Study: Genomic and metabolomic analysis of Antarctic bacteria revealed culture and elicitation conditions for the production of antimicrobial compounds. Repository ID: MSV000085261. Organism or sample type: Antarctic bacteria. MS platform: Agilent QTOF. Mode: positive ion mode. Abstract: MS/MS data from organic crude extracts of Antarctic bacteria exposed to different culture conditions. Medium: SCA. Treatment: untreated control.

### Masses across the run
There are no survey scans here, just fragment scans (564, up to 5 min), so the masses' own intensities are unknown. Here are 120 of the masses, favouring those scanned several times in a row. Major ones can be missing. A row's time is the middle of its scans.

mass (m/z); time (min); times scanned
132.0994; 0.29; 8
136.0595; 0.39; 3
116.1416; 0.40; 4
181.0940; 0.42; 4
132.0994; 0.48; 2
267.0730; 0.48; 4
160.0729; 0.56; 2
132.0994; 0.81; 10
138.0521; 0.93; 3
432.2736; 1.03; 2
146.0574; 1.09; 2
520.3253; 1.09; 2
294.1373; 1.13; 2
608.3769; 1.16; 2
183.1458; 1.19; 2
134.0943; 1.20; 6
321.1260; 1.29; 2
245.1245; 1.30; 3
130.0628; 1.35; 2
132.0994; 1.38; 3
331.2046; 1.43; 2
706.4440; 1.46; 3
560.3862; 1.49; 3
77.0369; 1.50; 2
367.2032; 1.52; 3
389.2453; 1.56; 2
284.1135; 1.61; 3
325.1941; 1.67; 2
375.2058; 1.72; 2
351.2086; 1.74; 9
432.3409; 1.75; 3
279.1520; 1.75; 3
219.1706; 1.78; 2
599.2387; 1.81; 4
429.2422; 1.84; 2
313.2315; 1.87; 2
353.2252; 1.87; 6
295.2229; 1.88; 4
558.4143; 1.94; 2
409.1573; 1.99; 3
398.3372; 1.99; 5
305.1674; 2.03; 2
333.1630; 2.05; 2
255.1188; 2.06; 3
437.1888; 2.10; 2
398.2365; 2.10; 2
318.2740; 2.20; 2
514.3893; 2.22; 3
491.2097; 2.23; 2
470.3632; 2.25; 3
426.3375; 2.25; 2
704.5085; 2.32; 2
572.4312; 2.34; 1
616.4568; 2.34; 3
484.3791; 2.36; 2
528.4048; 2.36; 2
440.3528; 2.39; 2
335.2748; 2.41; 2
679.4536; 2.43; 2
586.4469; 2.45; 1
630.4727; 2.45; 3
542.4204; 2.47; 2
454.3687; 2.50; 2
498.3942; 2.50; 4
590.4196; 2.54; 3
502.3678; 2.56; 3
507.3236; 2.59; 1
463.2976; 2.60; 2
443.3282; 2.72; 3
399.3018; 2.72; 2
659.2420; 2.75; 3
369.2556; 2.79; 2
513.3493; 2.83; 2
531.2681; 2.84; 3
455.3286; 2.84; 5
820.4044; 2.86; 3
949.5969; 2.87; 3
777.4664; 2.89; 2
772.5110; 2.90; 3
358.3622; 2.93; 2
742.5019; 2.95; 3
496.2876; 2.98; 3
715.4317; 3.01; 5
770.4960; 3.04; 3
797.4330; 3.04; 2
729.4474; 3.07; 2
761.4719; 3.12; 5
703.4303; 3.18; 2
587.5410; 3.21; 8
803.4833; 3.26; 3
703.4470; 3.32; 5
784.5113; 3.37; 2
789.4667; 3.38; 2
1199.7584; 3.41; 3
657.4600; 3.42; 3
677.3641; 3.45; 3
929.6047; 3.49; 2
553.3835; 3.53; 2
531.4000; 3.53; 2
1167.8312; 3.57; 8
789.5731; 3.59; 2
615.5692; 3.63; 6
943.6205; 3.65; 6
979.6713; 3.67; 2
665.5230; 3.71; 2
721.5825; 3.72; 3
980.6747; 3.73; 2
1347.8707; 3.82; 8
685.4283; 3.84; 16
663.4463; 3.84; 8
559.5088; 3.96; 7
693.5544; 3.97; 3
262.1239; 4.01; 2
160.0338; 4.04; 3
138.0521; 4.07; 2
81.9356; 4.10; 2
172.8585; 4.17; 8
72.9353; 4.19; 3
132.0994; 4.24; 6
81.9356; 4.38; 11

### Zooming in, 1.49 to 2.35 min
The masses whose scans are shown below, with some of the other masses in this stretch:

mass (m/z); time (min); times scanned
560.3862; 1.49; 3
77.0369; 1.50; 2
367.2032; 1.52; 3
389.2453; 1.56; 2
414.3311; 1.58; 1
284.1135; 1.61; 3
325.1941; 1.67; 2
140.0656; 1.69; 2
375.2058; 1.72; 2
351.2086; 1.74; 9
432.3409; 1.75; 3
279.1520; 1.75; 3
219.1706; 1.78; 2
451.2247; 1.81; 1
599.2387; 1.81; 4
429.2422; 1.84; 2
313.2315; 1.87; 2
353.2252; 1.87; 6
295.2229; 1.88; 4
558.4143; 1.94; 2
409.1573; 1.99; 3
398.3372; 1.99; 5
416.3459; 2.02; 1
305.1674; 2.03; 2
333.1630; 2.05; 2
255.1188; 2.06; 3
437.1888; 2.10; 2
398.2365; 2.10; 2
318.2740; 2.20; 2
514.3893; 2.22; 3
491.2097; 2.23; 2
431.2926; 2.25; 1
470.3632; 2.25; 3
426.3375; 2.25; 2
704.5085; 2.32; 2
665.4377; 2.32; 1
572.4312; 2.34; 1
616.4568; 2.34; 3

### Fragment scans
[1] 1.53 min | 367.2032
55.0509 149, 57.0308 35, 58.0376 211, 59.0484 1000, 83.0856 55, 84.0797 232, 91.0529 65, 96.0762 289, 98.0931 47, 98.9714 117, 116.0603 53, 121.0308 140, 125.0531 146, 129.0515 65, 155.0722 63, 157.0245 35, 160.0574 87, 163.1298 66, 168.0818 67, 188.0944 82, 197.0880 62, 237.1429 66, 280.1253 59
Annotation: Low-mass fragments fit 84.0797 C5H10N+, 83.0856 C6H11+, 59.0484 C3H7O+. Commonly read as 84.0797 (lysine or pipecolate immonium), though other structures fit.

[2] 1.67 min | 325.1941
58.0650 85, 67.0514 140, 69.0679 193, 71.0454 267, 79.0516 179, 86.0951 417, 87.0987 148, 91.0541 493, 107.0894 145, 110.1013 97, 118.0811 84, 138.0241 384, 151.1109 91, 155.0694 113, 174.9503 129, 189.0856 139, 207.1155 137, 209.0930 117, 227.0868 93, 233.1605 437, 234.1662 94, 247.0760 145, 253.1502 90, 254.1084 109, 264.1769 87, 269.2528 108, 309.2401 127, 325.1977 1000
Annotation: Low-mass fragments fit 91.0541 C7H7+, 86.0951 C5H12N+, 58.0650 C3H8N+. Commonly read as 91.0541 (benzyl or tropylium), 86.0951 (leucine or isoleucine immonium), though other structures fit.

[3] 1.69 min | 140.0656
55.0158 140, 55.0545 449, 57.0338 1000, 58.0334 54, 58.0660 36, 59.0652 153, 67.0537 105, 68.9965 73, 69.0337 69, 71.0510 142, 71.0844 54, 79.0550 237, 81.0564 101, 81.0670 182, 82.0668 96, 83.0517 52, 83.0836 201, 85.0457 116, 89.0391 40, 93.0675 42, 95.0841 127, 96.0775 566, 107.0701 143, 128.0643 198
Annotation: Low-mass fragments fit 79.0550 C6H7+, 71.0844 C5H11+.

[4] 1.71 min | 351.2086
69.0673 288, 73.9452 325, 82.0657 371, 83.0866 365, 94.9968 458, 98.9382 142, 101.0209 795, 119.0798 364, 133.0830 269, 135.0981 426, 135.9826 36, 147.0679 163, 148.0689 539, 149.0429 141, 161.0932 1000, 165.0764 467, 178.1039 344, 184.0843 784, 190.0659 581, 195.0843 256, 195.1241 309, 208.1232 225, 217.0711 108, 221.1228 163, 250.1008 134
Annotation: Low-mass fragments fit 119.0798 C4H11N2O2+, 83.0866 C6H11+, 82.0657 C5H8N+.

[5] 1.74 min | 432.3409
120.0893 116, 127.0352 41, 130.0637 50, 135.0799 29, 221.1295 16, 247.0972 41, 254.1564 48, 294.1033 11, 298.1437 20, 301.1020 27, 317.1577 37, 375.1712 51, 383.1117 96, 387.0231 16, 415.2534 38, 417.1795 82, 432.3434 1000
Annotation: Best ion formula, uncertain: C27H46NO3+. This scan alone may not settle the call.

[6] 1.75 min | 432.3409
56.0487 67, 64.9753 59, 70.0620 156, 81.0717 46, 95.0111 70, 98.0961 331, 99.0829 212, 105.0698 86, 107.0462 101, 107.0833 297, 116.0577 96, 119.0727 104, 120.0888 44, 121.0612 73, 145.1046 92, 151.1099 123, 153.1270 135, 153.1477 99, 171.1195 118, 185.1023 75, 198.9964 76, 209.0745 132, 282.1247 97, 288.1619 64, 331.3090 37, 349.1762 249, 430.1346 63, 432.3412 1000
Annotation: Best ion formula, uncertain: C27H46NO3+. This scan alone may not settle the call.

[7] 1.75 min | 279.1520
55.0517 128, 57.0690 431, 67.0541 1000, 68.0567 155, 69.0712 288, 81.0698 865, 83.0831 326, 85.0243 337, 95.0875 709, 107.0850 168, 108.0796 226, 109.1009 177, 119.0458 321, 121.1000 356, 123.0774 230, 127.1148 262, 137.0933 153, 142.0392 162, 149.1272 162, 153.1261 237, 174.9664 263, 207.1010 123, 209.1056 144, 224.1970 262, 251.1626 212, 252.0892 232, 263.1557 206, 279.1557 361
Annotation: Best ion formula, uncertain: C11H23N2O6+. Possibly formed in the source. Confidence 0.54.
Fragment ions:
m/z 57.0690 C4H9+
m/z 67.0541 C5H7+
m/z 69.0712 C5H9+
m/z 81.0698 C6H9+
m/z 107.0850 C8H11+
m/z 108.0796 C7H10N+
m/z 109.1009 C8H13+
m/z 119.0458 C3H7N2O3+
m/z 121.1000 C9H13+
m/z 123.0774 C3H11N2O3+
m/z 137.0933 C4H13N2O3+
m/z 149.1272 C6H17N2O2+
m/z 153.1261 C10H17O+
m/z 279.1557 precursor

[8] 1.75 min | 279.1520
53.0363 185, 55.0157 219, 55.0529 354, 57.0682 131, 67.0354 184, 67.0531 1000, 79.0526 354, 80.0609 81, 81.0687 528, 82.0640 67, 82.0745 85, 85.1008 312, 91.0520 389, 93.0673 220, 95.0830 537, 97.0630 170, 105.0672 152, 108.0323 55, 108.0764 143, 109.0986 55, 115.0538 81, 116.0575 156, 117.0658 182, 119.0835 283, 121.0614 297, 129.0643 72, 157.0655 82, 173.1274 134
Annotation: Low-mass fragments fit 85.1008 C6H13+, 57.0682 C4H9+, 55.0529 C4H7+.

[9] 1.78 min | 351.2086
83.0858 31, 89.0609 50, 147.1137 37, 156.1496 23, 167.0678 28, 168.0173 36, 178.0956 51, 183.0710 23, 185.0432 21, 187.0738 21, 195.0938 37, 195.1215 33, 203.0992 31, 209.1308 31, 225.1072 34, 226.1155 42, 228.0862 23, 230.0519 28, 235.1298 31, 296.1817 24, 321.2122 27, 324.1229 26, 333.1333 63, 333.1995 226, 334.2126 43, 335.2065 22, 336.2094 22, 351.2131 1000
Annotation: Formula candidates: C15H31N2O7+ 0.18. Losses from the precursor: H2O to 333.1995. Low-mass fragments fit 89.0609 C4H9O2+, 83.0858 C6H11+. Commonly read as 89.0609 (polyethylene glycol unit), though other structures fit.

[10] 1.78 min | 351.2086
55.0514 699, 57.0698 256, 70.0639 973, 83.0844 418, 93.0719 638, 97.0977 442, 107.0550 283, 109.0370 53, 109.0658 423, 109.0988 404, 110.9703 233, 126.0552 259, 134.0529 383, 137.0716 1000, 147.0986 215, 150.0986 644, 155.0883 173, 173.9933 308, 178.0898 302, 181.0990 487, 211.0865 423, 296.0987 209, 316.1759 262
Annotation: Low-mass fragments fit 109.0658 C7H9O+, 83.0844 C6H11+, 70.0639 C4H8N+, 57.0698 C4H9+. Commonly read as 70.0639 (proline immonium), though other structures fit.

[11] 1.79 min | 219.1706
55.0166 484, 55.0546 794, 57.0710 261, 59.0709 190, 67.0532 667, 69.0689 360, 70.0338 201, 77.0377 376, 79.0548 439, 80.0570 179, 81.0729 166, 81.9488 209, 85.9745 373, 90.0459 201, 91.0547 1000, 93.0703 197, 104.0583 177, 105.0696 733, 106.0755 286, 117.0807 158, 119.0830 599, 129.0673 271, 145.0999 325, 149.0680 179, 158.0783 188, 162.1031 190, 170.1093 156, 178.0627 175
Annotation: Low-mass fragments fit 69.0689 C5H9+, 57.0710 C4H9+, 55.0546 C4H7+, 55.0166 C3H3O+.

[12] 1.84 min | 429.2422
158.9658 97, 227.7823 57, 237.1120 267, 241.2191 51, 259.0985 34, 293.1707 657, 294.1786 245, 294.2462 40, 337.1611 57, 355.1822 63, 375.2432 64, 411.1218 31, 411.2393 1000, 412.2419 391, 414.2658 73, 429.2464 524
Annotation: Likely formula C22H36O8 ([M+H]+, ion C22H37O8+). This scan alone may not settle the call. Confidence 0.86.
Fragment ions:
m/z 237.1120 C13H17O4+
m/z 411.2393 C22H35O7+
m/z 429.2464 precursor

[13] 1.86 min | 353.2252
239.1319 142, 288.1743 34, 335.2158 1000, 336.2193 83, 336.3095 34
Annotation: Best ion formula, uncertain: C18H34NaO5+. This scan alone may not settle the call. Confidence 0.72.
Fragment ions:
m/z 335.2158 C18H32NaO4+

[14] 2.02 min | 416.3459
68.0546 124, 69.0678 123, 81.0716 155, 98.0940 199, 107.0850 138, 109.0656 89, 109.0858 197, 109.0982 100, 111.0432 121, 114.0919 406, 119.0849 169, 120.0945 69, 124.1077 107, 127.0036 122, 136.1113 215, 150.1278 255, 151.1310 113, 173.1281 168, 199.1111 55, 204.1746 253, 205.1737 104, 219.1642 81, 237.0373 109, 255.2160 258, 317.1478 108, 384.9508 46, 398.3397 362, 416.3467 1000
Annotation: Formula candidates: C22H46N3O4+ 0.09. Low-mass fragments fit 150.1278 C10H16N+, 109.0656 C7H9O+.

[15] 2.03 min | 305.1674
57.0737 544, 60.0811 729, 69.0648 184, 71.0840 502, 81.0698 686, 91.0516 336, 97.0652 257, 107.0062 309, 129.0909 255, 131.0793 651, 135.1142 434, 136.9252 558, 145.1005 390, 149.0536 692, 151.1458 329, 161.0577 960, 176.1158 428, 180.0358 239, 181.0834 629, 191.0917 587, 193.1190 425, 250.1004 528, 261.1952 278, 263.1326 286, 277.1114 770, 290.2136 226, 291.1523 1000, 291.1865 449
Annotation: Low-mass fragments fit 81.0698 C6H9+, 71.0840 C5H11+, 60.0811 C3H10N+.

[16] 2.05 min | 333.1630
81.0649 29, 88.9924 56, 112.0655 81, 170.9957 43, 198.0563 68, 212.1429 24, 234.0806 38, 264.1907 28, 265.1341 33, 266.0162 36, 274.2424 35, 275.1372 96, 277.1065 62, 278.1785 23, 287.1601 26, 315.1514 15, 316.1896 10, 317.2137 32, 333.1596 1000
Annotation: Losses from the precursor: H2O to 315.1514, CH2O2 to 287.1601.

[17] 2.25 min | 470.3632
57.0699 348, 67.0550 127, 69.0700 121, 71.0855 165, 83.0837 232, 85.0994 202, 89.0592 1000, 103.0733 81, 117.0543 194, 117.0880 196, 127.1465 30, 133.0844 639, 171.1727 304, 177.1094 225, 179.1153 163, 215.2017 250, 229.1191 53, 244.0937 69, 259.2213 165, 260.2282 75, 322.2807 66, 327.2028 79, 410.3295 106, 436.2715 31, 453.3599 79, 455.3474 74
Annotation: Tentatively CCCCCCCCCOCCOCCOCCOCCOCCOCCOCCO (C23H48O8, [M+NH4]+). Confidence 0.56. Likely class: Organooxygen compounds.
Possible structures for C23H48O8 [M+NH4]+ (probability):
CCCCCCCCCOCCOCCOCCOCCOCCOCCOCCO (0.56)
not listed (0.44)
Fragment ions:
m/z 57.0699 C4H9+
m/z 67.0550 C5H7+
m/z 69.0700 C5H9+
m/z 71.0855 C5H11+
m/z 83.0837 C6H11+
m/z 85.0994 C6H13+
m/z 89.0592 C4H9O2+
m/z 117.0543 C5H9O3+
m/z 133.0844 C6H13O3+
m/z 171.1727 C11H23O+
m/z 215.2017 C13H27O2+
m/z 327.2028 C14H31O8+

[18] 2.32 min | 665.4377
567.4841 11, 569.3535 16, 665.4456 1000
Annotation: Best ion formula, uncertain: C32H66NaO12+. Another ion of the same compound would help confirm this.

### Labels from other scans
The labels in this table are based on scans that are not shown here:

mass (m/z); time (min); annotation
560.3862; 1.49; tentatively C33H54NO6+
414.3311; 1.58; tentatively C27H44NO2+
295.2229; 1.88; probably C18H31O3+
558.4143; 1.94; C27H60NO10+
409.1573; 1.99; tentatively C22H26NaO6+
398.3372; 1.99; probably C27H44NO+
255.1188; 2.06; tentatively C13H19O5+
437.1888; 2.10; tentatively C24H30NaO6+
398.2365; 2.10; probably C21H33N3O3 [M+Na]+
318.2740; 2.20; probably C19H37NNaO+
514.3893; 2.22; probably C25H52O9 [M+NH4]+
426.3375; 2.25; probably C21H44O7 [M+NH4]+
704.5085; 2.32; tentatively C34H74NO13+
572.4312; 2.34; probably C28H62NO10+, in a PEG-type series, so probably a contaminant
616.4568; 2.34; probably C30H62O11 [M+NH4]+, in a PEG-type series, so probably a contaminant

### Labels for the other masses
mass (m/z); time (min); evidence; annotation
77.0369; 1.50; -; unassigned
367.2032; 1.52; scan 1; unassigned
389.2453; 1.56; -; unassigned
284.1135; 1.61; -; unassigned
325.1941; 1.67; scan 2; unassigned
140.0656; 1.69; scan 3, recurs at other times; unassigned (perhaps background, or a peak's tail)
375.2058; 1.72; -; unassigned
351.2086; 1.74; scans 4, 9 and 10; unassigned
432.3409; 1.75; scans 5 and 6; tentatively C27H46NO3+
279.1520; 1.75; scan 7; tentatively C11H23N2O6+
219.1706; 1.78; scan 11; unassigned
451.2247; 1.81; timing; probably [M+Na]+ of the molecule that gives 429.2422 (C22H36O8)
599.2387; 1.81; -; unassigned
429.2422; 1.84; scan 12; probably C22H36O8 [M+H]+
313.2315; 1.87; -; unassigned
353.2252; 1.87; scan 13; tentatively C18H34NaO5+
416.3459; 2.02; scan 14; unassigned
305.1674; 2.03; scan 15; unassigned
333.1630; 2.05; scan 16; unassigned
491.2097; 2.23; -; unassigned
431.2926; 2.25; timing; probably [M+Na]+ of the molecule that gives 426.3375 (C21H44O7)
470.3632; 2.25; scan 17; tentatively CCCCCCCCCOCCOCCOCCOCCOCCOCCOCCO, C23H48O8 [M+NH4]+, usually a lab contaminant
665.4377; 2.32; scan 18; tentatively C32H66NaO12+

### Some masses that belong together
- At 1.84 min, 2 masses probably come from one molecule, C22H36O8: 429.2422 [M+H]+ and 451.2247 [M+Na]+.
- At 2.25 min, 2 masses probably come from one molecule, C21H44O7: 426.3375 [M+NH4]+ and 431.2926 [M+Na]+.